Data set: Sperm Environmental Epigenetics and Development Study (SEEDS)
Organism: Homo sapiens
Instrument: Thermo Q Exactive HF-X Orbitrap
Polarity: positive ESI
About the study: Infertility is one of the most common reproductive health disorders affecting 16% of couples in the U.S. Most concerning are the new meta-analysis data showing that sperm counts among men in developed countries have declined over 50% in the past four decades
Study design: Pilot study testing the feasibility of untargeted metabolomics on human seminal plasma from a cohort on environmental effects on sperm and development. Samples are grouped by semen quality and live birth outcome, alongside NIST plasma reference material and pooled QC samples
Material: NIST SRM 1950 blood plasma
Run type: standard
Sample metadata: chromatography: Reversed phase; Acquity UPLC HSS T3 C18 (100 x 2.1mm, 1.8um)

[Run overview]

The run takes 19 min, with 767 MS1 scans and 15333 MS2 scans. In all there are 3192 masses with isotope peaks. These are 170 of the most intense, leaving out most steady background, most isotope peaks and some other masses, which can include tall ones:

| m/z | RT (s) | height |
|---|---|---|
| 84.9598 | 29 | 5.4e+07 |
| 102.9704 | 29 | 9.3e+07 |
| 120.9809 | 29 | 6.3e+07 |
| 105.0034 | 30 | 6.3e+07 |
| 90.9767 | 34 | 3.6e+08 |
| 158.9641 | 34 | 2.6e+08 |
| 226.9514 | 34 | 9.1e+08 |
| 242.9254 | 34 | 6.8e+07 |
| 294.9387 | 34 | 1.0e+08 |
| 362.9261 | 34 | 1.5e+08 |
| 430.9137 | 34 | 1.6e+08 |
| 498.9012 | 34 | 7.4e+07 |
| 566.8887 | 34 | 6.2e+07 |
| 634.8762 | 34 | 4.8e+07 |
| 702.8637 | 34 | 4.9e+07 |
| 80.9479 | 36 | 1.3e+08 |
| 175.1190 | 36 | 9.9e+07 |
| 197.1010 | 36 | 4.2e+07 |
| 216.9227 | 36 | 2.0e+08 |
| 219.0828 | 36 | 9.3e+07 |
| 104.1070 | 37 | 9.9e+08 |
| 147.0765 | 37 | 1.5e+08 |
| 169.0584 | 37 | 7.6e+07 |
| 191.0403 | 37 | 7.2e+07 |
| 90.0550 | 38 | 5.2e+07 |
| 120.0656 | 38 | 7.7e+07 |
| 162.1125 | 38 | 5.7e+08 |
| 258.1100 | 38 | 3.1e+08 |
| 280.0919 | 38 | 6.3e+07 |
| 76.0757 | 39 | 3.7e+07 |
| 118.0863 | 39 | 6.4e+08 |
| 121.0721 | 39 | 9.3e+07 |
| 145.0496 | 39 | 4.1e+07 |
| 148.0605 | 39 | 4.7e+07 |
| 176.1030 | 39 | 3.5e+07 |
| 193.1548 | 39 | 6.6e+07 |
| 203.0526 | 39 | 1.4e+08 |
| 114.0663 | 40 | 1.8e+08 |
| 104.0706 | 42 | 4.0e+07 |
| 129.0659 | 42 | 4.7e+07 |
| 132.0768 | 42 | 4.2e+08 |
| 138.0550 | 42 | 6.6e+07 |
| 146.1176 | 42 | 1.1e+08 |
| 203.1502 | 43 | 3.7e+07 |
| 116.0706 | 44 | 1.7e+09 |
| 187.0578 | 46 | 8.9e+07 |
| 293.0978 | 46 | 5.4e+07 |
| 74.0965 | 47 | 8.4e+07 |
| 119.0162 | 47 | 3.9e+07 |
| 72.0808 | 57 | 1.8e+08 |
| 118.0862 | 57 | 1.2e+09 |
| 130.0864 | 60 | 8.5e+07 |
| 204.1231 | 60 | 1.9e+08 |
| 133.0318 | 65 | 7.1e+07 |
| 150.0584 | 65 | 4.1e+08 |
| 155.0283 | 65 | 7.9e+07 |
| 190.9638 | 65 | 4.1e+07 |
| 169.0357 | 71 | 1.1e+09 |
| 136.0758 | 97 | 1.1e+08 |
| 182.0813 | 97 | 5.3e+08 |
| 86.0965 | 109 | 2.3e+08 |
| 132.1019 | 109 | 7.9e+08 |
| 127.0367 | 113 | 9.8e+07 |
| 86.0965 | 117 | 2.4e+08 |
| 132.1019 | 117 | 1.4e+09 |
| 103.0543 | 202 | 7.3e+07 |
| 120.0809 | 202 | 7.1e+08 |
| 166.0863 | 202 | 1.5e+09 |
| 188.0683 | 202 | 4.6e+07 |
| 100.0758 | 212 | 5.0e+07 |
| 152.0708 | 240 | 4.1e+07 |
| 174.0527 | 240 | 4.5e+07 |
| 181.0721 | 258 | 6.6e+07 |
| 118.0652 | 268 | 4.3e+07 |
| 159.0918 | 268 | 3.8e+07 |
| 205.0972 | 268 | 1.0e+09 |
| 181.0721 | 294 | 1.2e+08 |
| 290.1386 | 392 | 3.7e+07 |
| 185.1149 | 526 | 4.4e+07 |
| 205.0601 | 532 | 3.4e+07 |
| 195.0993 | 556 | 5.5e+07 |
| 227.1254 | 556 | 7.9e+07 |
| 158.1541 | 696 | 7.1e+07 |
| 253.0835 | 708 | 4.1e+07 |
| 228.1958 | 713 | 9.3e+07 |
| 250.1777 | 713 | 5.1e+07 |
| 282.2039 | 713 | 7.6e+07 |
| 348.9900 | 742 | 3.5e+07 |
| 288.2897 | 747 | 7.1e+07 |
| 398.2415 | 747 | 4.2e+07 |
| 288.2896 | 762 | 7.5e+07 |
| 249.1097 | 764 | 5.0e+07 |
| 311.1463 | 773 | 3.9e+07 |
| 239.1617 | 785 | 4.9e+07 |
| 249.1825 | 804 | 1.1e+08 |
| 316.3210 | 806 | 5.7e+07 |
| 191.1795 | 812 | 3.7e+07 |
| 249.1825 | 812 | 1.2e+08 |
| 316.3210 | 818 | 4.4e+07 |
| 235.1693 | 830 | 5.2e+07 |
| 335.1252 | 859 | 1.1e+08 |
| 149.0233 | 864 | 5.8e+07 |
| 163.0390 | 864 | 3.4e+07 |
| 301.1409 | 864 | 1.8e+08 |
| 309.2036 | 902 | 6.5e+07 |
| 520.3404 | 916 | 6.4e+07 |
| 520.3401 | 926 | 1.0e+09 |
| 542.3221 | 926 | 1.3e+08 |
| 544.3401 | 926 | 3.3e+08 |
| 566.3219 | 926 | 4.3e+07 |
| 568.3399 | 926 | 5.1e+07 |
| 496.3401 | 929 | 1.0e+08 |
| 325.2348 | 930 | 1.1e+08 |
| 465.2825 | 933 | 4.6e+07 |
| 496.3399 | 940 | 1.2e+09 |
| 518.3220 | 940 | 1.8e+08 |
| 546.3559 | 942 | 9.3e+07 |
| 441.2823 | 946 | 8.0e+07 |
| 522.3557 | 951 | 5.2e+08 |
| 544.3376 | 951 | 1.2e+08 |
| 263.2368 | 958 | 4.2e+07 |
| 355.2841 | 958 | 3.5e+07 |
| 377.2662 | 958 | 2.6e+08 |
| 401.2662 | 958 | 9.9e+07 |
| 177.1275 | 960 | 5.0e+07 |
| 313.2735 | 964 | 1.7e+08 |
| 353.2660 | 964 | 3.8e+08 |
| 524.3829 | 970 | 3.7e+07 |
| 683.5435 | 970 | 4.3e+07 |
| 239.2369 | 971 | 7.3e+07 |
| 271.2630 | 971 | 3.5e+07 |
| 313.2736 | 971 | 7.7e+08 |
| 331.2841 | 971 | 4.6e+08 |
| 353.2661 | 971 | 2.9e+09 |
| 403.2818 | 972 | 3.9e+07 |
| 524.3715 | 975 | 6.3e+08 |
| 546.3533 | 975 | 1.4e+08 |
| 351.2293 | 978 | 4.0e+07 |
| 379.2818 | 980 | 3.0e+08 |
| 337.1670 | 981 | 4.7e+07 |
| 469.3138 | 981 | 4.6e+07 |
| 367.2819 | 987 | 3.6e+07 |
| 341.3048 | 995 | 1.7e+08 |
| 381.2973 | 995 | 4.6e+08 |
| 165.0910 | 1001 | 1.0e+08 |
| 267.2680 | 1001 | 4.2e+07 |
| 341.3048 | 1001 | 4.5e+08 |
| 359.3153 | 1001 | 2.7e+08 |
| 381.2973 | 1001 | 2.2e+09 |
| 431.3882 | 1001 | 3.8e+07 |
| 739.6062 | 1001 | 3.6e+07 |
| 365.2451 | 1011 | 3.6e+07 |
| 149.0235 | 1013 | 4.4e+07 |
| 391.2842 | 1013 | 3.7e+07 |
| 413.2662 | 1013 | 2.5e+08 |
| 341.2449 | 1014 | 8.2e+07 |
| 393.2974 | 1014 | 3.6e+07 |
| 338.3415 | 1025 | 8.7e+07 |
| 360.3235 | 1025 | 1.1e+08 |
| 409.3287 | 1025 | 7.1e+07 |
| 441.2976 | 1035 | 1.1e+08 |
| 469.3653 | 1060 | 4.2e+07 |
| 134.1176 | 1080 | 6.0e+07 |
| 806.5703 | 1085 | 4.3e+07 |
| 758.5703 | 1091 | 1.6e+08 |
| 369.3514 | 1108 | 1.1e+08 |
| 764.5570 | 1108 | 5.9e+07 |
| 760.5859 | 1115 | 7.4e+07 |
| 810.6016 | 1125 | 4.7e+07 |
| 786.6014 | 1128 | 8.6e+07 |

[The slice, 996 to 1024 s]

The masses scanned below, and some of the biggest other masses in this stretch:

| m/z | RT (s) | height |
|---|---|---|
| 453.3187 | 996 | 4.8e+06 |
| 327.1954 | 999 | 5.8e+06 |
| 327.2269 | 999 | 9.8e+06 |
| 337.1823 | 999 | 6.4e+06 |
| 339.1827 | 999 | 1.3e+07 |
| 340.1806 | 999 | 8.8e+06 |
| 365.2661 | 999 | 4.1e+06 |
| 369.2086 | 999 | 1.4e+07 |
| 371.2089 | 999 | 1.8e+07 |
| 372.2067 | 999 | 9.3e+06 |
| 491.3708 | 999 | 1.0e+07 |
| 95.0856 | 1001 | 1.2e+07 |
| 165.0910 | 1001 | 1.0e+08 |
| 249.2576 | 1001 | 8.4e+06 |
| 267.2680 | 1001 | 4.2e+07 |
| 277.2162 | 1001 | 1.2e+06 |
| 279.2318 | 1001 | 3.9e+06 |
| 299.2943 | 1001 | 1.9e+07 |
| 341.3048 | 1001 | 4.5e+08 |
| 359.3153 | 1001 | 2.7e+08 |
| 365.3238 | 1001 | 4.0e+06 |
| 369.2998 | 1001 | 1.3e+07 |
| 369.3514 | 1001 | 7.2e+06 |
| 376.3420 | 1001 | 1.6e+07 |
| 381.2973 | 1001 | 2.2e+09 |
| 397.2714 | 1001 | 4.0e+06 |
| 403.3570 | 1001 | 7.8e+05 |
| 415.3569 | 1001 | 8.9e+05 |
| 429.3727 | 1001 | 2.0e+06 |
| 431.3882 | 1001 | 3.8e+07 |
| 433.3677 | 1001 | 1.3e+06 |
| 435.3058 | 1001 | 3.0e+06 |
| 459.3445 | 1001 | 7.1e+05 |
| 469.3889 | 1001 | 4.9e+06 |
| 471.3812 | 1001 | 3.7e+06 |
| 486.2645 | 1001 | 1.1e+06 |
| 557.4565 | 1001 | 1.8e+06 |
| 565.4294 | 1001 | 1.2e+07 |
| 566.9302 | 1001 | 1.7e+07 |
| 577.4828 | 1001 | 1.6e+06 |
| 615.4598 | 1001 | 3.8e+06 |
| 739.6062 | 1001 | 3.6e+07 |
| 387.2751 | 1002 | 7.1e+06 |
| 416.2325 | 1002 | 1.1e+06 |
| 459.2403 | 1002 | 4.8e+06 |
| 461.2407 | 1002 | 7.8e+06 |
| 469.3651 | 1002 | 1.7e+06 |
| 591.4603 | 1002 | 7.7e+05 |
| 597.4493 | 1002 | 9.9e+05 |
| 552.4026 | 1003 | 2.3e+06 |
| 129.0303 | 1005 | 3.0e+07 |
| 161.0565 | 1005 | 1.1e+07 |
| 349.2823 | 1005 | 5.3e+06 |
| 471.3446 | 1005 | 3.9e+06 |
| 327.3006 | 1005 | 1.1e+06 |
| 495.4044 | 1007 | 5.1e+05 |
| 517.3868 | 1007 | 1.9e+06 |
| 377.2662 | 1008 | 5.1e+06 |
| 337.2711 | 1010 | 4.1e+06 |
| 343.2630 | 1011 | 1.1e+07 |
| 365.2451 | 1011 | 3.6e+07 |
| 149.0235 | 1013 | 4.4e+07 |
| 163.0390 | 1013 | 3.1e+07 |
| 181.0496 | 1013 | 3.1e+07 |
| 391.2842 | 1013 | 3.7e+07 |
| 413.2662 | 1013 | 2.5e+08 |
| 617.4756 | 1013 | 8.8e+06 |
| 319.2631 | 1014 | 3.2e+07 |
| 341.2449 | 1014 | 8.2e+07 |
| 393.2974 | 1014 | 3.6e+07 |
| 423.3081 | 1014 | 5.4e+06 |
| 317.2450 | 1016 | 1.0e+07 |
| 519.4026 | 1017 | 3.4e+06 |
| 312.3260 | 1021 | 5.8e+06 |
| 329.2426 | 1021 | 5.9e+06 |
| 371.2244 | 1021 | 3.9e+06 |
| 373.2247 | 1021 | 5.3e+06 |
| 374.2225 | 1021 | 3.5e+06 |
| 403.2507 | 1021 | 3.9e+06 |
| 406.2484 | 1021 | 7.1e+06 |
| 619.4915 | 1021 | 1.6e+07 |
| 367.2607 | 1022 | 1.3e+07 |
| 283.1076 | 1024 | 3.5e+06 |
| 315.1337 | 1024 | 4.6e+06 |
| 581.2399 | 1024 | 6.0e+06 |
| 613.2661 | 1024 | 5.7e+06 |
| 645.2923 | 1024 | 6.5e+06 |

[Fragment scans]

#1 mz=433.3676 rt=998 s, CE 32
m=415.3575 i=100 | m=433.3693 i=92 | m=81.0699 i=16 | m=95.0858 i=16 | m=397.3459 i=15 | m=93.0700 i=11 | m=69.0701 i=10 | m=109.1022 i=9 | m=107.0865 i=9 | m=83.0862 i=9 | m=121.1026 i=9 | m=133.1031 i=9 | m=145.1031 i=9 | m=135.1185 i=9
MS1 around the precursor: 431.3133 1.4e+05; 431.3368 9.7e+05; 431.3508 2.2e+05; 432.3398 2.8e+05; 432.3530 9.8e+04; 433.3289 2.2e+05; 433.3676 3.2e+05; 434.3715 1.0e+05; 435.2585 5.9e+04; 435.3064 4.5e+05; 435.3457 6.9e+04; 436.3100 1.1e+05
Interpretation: Ion formula C28H49O3+; adduct and structure open. Confidence 0.99.
Assigned peaks: 69.0701: C5H9+; 81.0699: C6H9+; 83.0862: C6H11+; 93.0700: C7H9+; 95.0858: C7H11+; 107.0865: C8H11+; 109.1022: C8H13+; 397.3459: C28H45O+; 415.3575: C28H47O2+; 433.3693: C28H49O3+ (precursor)

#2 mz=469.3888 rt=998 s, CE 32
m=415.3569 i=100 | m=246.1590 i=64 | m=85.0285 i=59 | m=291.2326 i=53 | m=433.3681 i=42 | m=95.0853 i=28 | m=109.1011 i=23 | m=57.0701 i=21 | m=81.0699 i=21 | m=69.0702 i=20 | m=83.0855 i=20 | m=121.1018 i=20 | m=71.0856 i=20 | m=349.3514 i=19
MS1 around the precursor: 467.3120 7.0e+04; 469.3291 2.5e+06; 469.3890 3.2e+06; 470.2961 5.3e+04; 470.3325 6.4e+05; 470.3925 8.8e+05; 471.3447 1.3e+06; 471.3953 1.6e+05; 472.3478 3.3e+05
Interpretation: Losses from the precursor: 2 H2O to 433.3681, 3 H2O to 415.3569. Small ions: 121.1018 C9H13+, 109.1011 C8H13+, 95.0853 C7H11+, 85.0285 C4H5O2+, 83.0855 C6H11+, 81.0699 C6H9+, 71.0856 C5H11+, 69.0702 C5H9+, 57.0701 C4H9+. No formula scored well. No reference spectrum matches.

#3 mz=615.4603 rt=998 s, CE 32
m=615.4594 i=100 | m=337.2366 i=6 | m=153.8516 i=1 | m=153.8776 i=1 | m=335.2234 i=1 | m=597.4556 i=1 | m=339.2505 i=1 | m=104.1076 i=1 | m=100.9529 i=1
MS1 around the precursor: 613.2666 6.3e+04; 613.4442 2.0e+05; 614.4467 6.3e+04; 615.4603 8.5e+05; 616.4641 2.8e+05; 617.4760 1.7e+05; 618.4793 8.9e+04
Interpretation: Ion C36H64NaO6+, likely [M+Na]+ of C36H64O6; structure open. A better scan would help confirm this. Confidence 0.73.
Assigned peaks: 337.2366: C20H33O4+; 339.2505: C18H36NaO4+; 615.4594: C36H64NaO6+ (precursor)

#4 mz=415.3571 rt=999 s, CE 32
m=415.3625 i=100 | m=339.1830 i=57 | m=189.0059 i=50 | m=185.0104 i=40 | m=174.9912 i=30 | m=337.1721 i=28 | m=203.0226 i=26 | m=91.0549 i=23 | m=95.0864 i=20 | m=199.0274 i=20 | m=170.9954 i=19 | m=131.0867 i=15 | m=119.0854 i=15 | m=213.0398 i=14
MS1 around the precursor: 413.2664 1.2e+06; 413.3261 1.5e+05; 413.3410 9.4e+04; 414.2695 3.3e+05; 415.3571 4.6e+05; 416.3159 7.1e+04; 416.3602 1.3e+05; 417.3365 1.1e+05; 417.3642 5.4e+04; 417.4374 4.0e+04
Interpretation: Small ions: 119.0854 C9H11+. No formula scored well. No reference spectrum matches.

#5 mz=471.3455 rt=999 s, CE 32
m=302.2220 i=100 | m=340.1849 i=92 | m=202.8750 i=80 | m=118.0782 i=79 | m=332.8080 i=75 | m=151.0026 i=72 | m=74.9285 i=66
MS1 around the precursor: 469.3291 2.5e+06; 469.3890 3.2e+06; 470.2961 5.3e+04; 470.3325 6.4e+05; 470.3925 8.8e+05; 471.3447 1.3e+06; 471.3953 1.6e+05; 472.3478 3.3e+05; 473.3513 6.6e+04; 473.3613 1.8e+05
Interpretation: Tentative composition C28H48NaO4+. A better scan would help confirm this. Some main peaks are unassigned, so the spectrum may be mixed.

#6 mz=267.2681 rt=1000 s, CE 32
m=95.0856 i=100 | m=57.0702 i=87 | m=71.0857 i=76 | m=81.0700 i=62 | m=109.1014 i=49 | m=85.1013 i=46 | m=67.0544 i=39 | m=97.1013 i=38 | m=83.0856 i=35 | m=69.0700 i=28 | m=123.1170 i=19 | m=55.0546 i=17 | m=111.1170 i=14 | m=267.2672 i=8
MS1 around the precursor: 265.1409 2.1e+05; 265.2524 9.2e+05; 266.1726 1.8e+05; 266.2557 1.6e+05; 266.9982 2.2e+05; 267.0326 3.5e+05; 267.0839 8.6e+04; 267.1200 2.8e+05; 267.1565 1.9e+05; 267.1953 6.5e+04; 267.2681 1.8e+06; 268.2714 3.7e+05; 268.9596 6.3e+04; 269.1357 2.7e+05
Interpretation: Ion formula C18H35O+; adduct and structure open. Confidence 1.00.
Assigned peaks: 55.0546: C4H7+; 57.0702: C4H9+; 67.0544: C5H7+; 69.0700: C5H9+; 71.0857: C5H11+; 81.0700: C6H9+; 83.0856: C6H11+; 85.1013: C6H13+; 95.0856: C7H11+; 97.1013: C7H13+; 109.1014: C8H13+; 111.1170: C8H15+; 123.1170: C9H15+; 267.2672: C18H35O+ (precursor)

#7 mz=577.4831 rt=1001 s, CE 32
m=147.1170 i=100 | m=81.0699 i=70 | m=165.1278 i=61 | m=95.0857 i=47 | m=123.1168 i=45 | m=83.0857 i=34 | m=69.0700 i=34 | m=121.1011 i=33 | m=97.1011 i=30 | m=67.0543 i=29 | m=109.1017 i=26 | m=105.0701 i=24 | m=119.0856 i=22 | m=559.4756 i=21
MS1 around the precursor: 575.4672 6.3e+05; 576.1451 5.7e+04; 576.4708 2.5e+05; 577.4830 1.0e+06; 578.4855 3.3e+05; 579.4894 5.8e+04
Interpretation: Ion formula C36H65O5+; adduct and structure open. A better scan would help confirm this. Confidence 0.92.
Assigned peaks: 67.0543: C5H7+; 69.0700: C5H9+; 81.0699: C6H9+; 83.0857: C6H11+; 95.0857: C7H11+; 97.1011: C7H13+; 105.0701: C8H9+; 109.1017: C8H13+; 119.0856: C9H11+; 121.1011: C9H13+; 123.1168: C9H15+; 147.1170: C11H15+; 165.1278: C11H17O+

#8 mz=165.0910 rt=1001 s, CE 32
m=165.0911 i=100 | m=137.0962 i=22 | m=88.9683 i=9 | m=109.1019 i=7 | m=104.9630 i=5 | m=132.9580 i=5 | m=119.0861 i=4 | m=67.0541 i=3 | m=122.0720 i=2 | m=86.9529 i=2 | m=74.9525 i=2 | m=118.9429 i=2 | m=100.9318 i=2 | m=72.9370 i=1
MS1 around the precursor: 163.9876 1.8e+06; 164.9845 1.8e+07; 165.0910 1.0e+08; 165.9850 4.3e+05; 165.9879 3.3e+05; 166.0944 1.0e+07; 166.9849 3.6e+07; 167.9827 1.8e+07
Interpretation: Ion C10H13O2+, likely [M+H]+ of C10H12O2; structure open. Confidence 0.92.
Ranked candidates for C10H12O2 [M+H]+: Duroquinone, CC1=C(C)C(=O)C(C)=C(C)C1=O, p=0.47; 4,7-dimethyl-6,7-dihydro-5H-cyclopenta[c]pyran-1-one, Cc1coc(=O)c2c1CCC2C, p=0.04; something else, p=0.49
Assigned peaks: 67.0541: C5H7+; 109.1019: C8H13+; 119.0861: C9H11+; 122.0720: C8H10O+•; 137.0962: C9H13O+; 165.0911: C10H13O2+ (precursor)

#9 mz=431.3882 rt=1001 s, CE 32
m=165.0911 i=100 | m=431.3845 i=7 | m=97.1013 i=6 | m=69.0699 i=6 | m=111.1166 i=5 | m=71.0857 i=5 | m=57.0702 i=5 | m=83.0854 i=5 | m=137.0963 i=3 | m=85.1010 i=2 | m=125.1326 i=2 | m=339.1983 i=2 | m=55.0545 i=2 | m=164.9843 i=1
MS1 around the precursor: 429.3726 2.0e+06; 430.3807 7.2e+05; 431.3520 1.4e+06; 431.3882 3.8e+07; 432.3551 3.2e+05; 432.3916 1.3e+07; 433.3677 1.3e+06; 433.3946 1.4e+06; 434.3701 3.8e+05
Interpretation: alpha-Tocopherol, C29H50O2, [M+H]+, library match (level 2). SMILES Cc1c(C)c2c(c(C)c1O)CCC(C)(CCCC(C)CCCC(C)CCCC(C)C)O2 The spectrum does not place double bonds or branches.
Assigned peaks: 57.0702: C4H9+; 71.0857: C5H11+; 83.0854: C6H11+; 97.1013: C7H13+; 111.1166: C8H15+; 125.1326: C9H17+; 165.0911: C10H13O2+; 431.3845: C29H51O2+ (precursor)

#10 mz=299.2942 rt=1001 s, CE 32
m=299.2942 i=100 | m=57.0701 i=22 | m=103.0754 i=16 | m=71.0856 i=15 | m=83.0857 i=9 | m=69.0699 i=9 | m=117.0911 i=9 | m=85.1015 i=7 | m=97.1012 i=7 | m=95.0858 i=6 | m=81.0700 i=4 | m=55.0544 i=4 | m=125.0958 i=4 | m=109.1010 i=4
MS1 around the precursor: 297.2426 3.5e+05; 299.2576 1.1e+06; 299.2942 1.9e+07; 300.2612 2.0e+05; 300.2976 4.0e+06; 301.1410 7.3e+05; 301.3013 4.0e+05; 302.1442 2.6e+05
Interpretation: Ion C19H39O2+, likely [M+H]+ of C19H38O2; structure open. Confidence 0.95.
Assigned peaks: 55.0544: C4H7+; 57.0701: C4H9+; 69.0699: C5H9+; 71.0856: C5H11+; 81.0700: C6H9+; 83.0857: C6H11+; 85.1015: C6H13+; 95.0858: C7H11+; 97.1012: C7H13+; 103.0754: C5H11O2+; 109.1010: C8H13+; 117.0911: C6H13O2+; 125.0958: C8H13O+; 299.2942: C19H39O2+ (precursor)

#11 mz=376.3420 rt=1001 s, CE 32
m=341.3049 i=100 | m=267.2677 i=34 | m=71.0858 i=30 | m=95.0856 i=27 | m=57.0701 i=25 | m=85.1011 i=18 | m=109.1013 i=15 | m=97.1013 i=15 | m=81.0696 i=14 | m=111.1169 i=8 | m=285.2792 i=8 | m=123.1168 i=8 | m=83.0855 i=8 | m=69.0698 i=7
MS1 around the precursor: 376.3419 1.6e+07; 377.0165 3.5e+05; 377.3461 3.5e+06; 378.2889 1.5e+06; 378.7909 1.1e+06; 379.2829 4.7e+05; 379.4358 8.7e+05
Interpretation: Level 3: C21H42O4 | [M+NH4]+ | MG 18:0 or isomer.
Assigned peaks: 71.0858: C5H11+; 81.0696: C6H9+; 83.0855: C6H11+; 85.1011: C6H13+; 95.0856: C7H11+; 97.1013: C7H13+; 109.1013: C8H13+; 111.1169: C8H15+; 123.1168: C9H15+; 267.2677: C18H35O+; 285.2792: C18H37O2+; 341.3049: C21H41O3+

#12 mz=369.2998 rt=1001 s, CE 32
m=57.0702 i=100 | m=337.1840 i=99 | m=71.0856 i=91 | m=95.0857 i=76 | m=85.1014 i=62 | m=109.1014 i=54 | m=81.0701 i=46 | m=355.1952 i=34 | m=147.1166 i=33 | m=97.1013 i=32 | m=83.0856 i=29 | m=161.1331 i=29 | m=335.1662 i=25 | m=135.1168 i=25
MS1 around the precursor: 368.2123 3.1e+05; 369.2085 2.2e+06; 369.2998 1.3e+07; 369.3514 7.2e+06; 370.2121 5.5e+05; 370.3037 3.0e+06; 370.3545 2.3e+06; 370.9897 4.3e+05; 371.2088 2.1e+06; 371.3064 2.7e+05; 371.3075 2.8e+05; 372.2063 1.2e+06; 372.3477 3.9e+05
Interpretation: Small ions: 161.1331 C12H17+, 147.1166 C11H15+, 135.1168 C10H15+, 109.1014 C8H13+, 97.1013 C7H13+, 95.0857 C7H11+, 85.1014 C6H13+, 83.0856 C6H11+, 81.0701 C6H9+, 71.0856 C5H11+, 57.0702 C4H9+. No formula scored well. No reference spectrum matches.

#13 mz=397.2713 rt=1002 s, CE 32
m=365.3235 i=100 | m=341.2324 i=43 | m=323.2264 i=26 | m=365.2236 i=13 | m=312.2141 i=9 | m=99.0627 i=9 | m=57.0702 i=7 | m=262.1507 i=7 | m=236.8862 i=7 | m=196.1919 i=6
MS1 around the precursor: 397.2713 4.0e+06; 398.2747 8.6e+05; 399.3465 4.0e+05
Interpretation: Elutes with scan 11, and together they fit one molecule, C21H42O4, as [M+NH4]+ there and [M+K]+ here. The ion is then C21H42KO4+.

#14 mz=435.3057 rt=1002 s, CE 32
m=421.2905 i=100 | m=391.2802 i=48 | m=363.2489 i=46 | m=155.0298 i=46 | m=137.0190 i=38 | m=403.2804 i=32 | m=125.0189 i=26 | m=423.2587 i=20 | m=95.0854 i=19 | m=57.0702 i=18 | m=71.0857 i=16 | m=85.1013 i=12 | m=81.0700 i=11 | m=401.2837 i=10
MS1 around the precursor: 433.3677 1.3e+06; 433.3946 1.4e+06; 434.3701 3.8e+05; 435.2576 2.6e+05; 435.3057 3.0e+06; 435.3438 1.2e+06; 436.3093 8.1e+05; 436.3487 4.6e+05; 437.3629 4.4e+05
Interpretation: Losses from the precursor: CH4O to 403.2804. Small ions: 95.0854 C7H11+, 85.1013 C6H13+, 81.0700 C6H9+, 71.0857 C5H11+, 57.0702 C4H9+. Ranked ion formulas (unconfirmed): C21H43N2O7+, score 0.28. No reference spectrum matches.

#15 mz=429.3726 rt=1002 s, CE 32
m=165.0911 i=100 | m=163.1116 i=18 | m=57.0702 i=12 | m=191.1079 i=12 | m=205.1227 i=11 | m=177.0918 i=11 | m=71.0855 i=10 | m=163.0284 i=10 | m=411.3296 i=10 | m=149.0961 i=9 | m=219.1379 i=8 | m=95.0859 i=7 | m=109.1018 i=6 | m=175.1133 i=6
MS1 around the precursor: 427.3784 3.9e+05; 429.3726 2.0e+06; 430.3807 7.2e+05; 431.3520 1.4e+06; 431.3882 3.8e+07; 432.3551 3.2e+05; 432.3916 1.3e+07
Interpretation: Ion formula C29H49O2+; adduct and structure open. Confidence 0.99. Class: Prenol lipids.
Ranked candidates: Cc1c(C)c2c(c(C)c1O)C=CC(C)(CCCC(C)CCCC(C)CCCC(C)C)O2 as [M+H]+, p=0.12; Tocopherylquinone, CC1=C(C)C(=O)C(CCC(C)(O)CCCC(C)CCCC(C)CCCC(C)C)=C(C)C1=O as [M+H-H2O]+, p=0.09; Cc1c(C)c2c(c(C)c1O)CCC(C)(CCCC(C)CCCC(C)CCCC(C)(C)O)O2 as [M+H-H2O]+, p=0.04; 13-hydroxy-alpha-tocopherol, Cc1c(C)c2c(c(C)c1O)CCC(C)(CCCC(C)CCCC(C)CCCC(C)CO)O2 as [M+H-H2O]+, p=0.03; something else, p=0.72
Assigned peaks: 57.0702: C4H9+; 71.0855: C5H11+; 95.0859: C7H11+; 109.1018: C8H13+; 149.0961: C10H13O+; 163.1116: C11H15O+; 165.0911: C10H13O2+; 177.0918: C11H13O2+; 205.1227: C13H17O2+; 219.1379: C14H19O2+

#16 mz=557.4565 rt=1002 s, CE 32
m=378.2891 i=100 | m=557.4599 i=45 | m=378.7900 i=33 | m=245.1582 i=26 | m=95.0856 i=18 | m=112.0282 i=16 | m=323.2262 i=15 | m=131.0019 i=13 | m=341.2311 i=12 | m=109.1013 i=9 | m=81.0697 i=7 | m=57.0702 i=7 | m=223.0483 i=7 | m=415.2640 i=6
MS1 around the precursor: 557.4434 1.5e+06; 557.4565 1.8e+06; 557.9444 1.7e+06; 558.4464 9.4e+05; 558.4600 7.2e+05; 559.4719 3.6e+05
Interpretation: Tentative composition C36H61O4+. This ion alone may not settle the call. Some main peaks are unassigned, so the spectrum may be mixed. The spectrum may be mixed.

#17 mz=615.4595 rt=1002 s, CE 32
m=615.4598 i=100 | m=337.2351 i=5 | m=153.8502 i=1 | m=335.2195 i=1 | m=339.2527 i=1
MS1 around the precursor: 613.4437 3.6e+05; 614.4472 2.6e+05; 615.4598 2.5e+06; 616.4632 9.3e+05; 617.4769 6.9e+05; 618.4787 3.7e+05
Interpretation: Ion C36H64NaO6+, likely [M+Na]+ of C36H64O6; structure open. Confidence 0.78.
Assigned peaks: 335.2195: C18H32NaO4+; 337.2351: C18H34NaO4+; 339.2527: C20H35O4+; 615.4598: C36H64NaO6+ (precursor)

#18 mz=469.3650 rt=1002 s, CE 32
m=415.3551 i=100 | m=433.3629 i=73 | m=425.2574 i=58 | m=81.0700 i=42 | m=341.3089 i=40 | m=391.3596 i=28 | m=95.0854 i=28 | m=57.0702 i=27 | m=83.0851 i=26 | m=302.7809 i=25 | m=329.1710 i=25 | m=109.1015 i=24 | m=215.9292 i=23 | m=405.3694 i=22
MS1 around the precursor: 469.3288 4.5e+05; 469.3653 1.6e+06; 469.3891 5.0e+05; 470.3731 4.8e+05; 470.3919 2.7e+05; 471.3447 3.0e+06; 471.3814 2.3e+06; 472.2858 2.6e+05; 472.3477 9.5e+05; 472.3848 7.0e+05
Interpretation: Tentative composition C29H50NaO3+.

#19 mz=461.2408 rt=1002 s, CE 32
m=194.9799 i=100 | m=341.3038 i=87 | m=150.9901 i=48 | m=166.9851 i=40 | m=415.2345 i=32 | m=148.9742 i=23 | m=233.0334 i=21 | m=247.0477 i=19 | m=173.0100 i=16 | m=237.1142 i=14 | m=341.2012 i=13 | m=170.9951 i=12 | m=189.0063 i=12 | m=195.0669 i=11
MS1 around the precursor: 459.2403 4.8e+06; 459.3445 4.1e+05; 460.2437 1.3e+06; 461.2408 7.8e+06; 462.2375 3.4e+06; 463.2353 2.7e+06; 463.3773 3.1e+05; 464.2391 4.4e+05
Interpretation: Losses from the precursor: CH2O2 to 415.2345. No formula scored well. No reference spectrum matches.

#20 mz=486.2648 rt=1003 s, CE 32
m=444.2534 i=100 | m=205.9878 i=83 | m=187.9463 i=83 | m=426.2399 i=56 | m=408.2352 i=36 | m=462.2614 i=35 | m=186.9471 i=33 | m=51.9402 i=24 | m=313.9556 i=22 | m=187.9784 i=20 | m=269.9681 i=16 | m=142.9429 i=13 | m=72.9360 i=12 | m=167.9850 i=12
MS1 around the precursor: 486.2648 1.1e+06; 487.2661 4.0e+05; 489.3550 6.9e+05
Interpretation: Losses from the precursor: C2H2O to 444.2534. No formula scored well. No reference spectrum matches.

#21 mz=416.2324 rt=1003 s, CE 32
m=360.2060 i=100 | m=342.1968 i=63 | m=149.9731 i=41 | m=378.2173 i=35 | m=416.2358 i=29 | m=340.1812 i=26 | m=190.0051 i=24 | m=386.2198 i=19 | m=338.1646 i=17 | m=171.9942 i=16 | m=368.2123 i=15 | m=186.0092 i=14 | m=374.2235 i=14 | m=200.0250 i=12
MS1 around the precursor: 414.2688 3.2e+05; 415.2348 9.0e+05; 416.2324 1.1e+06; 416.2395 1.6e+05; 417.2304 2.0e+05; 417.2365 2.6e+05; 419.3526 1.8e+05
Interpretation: No formula scored well. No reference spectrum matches.

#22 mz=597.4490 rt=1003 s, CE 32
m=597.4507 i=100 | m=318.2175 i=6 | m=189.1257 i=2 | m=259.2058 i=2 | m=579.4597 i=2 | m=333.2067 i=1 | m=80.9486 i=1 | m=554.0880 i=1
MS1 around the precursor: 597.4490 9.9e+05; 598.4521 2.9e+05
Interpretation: Tentative composition C36H62NaO5+. This ion alone may not settle the call. Confidence 0.76.
Assigned peaks: 189.1257: C11H18NaO+; 259.2058: C18H27O+; 333.2067: C20H29O4+; 597.4507: C36H62NaO5+ (precursor)

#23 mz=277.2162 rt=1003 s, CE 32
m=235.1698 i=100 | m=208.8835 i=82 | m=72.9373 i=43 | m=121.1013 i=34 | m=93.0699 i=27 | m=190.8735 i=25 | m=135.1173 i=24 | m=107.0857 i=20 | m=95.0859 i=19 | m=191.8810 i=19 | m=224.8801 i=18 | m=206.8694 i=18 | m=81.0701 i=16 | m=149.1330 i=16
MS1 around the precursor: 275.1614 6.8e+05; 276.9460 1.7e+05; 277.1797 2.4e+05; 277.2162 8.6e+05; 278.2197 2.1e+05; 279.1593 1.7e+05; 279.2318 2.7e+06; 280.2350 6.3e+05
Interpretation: Ion formula C18H29O2+; adduct and structure open. Confidence 0.97.
Assigned peaks: 81.0701: C6H9+; 93.0699: C7H9+; 95.0859: C7H11+; 107.0857: C8H11+; 121.1013: C9H13+; 135.1173: C10H15+; 149.1330: C11H17+; 235.1698: C15H23O2+

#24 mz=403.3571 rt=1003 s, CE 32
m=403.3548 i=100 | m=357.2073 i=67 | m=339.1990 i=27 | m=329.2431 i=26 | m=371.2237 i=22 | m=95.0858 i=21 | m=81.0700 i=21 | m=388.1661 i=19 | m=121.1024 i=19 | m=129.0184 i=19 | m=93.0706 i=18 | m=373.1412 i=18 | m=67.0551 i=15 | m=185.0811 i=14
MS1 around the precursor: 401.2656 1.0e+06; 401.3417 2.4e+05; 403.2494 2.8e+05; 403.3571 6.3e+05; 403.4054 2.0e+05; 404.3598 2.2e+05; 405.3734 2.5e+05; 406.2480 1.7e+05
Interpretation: Small ions: 129.0184 C5H5O4+, 95.0858 C7H11+, 81.0700 C6H9+. No formula scored well. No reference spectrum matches.

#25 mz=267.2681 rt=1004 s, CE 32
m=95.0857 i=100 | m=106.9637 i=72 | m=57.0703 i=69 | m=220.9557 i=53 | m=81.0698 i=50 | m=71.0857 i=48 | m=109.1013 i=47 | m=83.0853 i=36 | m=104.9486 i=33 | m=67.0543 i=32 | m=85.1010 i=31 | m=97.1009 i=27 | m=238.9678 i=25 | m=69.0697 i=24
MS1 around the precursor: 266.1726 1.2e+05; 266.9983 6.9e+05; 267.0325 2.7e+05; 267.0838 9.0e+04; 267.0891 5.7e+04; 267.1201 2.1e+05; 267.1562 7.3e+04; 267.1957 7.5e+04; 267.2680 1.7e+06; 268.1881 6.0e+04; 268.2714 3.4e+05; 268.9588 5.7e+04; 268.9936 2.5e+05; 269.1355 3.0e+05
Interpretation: Tentative composition C18H35O+. Confidence 0.52.
Assigned peaks: 57.0703: C4H9+; 67.0543: C5H7+; 69.0697: C5H9+; 71.0857: C5H11+; 81.0698: C6H9+; 83.0853: C6H11+; 85.1010: C6H13+; 95.0857: C7H11+; 97.1009: C7H13+; 109.1013: C8H13+

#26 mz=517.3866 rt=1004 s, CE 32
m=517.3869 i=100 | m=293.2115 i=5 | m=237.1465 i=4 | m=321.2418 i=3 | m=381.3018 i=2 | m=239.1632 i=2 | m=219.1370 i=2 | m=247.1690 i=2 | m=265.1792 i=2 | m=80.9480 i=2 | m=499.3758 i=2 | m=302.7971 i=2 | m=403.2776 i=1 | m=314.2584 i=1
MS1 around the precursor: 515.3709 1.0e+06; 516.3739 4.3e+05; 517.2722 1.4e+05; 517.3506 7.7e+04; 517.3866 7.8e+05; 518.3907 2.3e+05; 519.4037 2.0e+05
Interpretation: Losses from the precursor: H2O to 499.3758. No formula scored well. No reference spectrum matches.

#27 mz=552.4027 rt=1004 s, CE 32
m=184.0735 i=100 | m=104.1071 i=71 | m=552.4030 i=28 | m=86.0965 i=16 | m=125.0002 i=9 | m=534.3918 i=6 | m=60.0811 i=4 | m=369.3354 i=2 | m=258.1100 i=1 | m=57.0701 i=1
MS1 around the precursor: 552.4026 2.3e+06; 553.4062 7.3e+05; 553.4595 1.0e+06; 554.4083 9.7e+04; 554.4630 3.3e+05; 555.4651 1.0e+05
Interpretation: LPC 20:0, C28H58NO7P, [M+H]+; lysophosphatidylcholine by its class-specific fragments.
Assigned peaks: 86.0965: C5H12N+; 104.1071: C5H14NO+; 125.0002: C2H6O4P+; 184.0735: C5H15NO4P+; 534.3918: C28H57NO6P+; 552.4030: C28H59NO7P+ (precursor)

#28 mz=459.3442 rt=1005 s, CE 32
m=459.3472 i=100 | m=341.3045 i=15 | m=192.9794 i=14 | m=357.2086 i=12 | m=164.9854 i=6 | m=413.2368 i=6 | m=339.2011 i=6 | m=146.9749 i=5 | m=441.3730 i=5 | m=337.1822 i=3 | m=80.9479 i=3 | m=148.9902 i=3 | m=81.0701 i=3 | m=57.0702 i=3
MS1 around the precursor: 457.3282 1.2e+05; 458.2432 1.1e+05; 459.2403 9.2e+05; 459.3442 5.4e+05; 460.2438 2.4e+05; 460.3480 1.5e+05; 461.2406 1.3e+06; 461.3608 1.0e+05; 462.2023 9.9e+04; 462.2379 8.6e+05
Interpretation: Small ions: 81.0701 C6H9+, 57.0702 C4H9+. No formula scored well. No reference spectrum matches. The spectrum may be mixed.

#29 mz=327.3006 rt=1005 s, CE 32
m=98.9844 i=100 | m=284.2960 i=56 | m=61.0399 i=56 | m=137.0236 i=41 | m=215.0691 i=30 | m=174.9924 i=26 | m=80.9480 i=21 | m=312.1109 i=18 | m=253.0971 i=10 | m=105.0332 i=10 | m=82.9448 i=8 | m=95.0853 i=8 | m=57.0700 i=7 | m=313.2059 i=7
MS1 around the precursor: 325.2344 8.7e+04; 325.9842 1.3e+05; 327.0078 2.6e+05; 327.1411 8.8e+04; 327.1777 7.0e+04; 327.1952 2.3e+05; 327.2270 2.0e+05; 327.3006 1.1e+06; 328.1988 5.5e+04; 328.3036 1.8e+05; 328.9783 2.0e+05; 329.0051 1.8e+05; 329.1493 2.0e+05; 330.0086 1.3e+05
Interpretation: Ion C19H39N2O2+, likely [M+H]+ of C19H38N2O2; structure open. Some main peaks are unassigned, so the spectrum may be mixed.

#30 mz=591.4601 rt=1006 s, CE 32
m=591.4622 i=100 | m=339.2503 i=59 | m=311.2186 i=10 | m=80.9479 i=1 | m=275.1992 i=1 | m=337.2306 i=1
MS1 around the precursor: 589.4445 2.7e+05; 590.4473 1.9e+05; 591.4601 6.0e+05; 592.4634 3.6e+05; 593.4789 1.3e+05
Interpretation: Tentative composition C34H64NaO6+. Confidence 0.61.
Assigned peaks: 311.2186: C16H32NaO4+; 339.2503: C18H36NaO4+; 591.4622: C34H64NaO6+ (precursor)

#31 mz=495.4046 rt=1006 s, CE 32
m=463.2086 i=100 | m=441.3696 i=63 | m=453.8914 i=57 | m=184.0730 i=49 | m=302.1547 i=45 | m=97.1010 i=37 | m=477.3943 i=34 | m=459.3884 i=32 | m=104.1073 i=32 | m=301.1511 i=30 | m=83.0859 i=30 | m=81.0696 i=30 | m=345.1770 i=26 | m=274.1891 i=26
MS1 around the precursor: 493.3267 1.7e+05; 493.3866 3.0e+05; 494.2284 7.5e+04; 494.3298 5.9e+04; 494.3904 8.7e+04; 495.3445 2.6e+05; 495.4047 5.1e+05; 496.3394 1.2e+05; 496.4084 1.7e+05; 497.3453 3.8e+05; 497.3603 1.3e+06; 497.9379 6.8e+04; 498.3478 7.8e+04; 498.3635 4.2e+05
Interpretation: Losses from the precursor: H2O to 477.3943. Small ions: 104.1073 C5H14NO+, 97.1010 C7H13+, 83.0859 C6H11+, 81.0696 C6H9+. Often a marker: 104.1073 (choline); isomers are possible. No formula scored well. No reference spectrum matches.

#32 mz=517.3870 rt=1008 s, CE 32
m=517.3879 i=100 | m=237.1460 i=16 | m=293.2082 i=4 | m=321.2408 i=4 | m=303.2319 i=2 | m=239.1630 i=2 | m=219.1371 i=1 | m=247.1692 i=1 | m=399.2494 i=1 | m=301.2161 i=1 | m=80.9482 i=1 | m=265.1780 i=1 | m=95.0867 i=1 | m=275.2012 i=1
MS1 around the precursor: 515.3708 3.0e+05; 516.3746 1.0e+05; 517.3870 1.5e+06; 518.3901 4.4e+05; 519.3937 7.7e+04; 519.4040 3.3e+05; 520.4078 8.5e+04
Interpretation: Tentative composition C30H54NaO5+. Confidence 0.57.
Assigned peaks: 237.1460: C12H22NaO3+; 247.1692: C16H23O2+; 265.1780: C14H26NaO3+; 293.2082: C16H30NaO3+; 303.2319: C20H31O2+; 321.2408: C18H34NaO3+; 517.3879: C30H54NaO5+ (precursor)

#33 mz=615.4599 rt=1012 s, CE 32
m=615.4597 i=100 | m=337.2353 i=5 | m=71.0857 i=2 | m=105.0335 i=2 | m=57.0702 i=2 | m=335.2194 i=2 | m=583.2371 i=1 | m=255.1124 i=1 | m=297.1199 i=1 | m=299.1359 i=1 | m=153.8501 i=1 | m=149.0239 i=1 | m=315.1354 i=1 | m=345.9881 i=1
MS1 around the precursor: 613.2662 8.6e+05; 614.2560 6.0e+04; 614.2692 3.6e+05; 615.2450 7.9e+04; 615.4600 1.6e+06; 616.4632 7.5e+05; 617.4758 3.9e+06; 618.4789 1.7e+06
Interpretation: Tentative composition C36H64NaO6+. Confidence 0.59.
Assigned peaks: 57.0702: C4H9+; 71.0857: C5H11+; 105.0335: C7H5O+; 149.0239: C8H5O3+; 335.2194: C18H32NaO4+; 337.2353: C18H34NaO4+; 615.4597: C36H64NaO6+ (precursor)

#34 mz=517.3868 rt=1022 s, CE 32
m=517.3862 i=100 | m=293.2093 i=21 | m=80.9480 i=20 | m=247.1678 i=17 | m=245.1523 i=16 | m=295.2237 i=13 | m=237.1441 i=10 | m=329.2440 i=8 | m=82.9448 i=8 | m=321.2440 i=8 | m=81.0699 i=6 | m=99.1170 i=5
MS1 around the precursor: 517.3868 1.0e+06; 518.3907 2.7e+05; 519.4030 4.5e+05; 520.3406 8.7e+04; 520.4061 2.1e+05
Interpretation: Small ions: 99.1170 C7H15+, 81.0699 C6H9+. No formula scored well. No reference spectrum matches.

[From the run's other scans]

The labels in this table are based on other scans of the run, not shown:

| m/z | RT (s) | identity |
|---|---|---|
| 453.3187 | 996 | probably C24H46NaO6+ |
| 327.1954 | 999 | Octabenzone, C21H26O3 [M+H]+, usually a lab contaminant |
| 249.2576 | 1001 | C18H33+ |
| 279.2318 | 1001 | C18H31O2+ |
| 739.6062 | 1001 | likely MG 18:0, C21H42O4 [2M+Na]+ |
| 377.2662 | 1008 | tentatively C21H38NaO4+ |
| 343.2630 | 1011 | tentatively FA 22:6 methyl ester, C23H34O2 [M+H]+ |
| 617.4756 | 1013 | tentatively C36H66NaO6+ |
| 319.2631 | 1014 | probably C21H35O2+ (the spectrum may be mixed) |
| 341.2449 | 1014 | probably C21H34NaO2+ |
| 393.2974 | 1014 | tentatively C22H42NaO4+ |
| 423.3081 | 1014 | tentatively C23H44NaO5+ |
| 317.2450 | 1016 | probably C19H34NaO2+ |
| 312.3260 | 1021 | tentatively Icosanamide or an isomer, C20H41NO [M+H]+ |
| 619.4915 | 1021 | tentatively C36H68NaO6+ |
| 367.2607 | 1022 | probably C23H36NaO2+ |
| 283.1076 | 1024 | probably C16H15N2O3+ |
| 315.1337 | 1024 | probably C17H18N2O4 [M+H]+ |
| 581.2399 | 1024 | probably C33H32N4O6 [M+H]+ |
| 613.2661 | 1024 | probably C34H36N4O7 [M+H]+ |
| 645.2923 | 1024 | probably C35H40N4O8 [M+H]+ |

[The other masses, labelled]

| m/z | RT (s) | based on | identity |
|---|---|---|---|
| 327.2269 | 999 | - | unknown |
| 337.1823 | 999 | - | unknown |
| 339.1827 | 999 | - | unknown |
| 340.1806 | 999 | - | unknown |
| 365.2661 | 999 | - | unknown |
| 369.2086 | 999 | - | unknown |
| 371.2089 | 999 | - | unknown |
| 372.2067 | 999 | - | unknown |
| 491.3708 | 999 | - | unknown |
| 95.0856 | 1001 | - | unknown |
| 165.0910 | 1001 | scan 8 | probably C10H12O2 [M+H]+ |
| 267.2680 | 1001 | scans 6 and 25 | C18H35O+ |
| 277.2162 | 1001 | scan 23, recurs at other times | C18H29O2+ (perhaps background, or a peak's tail) |
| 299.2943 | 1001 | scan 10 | probably C19H38O2 [M+H]+ |
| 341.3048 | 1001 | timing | probably [M+H-H2O]+ of the molecule that gives 739.6062 (likely MG 18:0) |
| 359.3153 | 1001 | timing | probably [M+H]+ of the molecule that gives 739.6062 (likely MG 18:0) |
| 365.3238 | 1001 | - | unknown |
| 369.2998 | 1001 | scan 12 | unknown |
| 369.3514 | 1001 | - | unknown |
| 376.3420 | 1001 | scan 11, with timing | probably [M+NH4]+ of the molecule that gives 739.6062 (likely MG 18:0) |
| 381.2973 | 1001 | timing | probably [M+Na]+ of the molecule that gives 739.6062 (likely MG 18:0) |
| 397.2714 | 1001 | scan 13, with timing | probably [M+K]+ of the molecule that gives 739.6062 (likely MG 18:0) |
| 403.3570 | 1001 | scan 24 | unknown |
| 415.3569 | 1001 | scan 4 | unknown |
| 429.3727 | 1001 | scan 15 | C29H49O2+ |
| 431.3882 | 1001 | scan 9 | putatively alpha-Tocopherol or an isomer, C29H50O2 [M+H]+ |
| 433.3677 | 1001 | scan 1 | C28H49O3+ |
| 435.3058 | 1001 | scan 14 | unknown |
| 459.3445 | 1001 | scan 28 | unknown |
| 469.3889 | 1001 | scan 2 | unknown |
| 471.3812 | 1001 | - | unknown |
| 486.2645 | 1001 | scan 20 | unknown |
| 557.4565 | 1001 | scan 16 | tentatively C36H61O4+ (the spectrum may be mixed) |
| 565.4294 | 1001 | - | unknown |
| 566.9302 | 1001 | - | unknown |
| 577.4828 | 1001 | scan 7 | probably C36H65O5+ |
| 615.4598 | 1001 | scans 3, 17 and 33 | probably C36H64O6 [M+Na]+ |
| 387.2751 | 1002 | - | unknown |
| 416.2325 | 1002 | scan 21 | unknown |
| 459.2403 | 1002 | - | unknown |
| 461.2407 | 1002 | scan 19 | unknown |
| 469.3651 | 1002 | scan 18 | tentatively C29H50NaO3+ |
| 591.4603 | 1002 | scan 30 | tentatively C34H64NaO6+ |
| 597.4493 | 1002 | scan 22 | tentatively C36H62NaO5+ |
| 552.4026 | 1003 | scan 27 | LPC 20:0, C28H58NO7P [M+H]+ |
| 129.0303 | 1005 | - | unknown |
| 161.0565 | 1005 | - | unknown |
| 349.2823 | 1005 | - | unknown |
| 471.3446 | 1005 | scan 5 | tentatively C28H48NaO4+ (the spectrum may be mixed) |
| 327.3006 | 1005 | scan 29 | probably C19H38N2O2 [M+H]+ (the spectrum may be mixed) |
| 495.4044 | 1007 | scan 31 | unknown |
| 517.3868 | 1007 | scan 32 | tentatively C30H54NaO5+ |
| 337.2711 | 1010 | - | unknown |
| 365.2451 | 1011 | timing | probably [M+Na]+ of the molecule that gives 343.2630 (tentatively FA 22:6 methyl ester) |
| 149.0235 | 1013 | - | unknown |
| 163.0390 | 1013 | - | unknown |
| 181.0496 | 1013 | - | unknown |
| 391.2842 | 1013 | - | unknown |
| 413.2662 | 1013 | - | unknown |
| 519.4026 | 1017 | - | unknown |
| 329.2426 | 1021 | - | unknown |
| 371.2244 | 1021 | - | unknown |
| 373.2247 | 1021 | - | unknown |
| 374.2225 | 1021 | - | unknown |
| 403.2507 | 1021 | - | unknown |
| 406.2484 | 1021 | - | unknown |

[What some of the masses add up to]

- At 1001 s, 6 masses probably come from one molecule, likely MG 18:0 (C21H42O4): 739.6062 [2M+Na]+, 359.3153 [M+H]+, 381.2973 [M+Na]+, 376.3420 [M+NH4]+, 397.2714 [M+K]+ and 341.3048 [M+H-H2O]+.
- At 1011 s, 2 masses probably come from one molecule, tentatively FA 22:6 methyl ester (C23H34O2): 343.2630 [M+H]+ and 365.2451 [M+Na]+.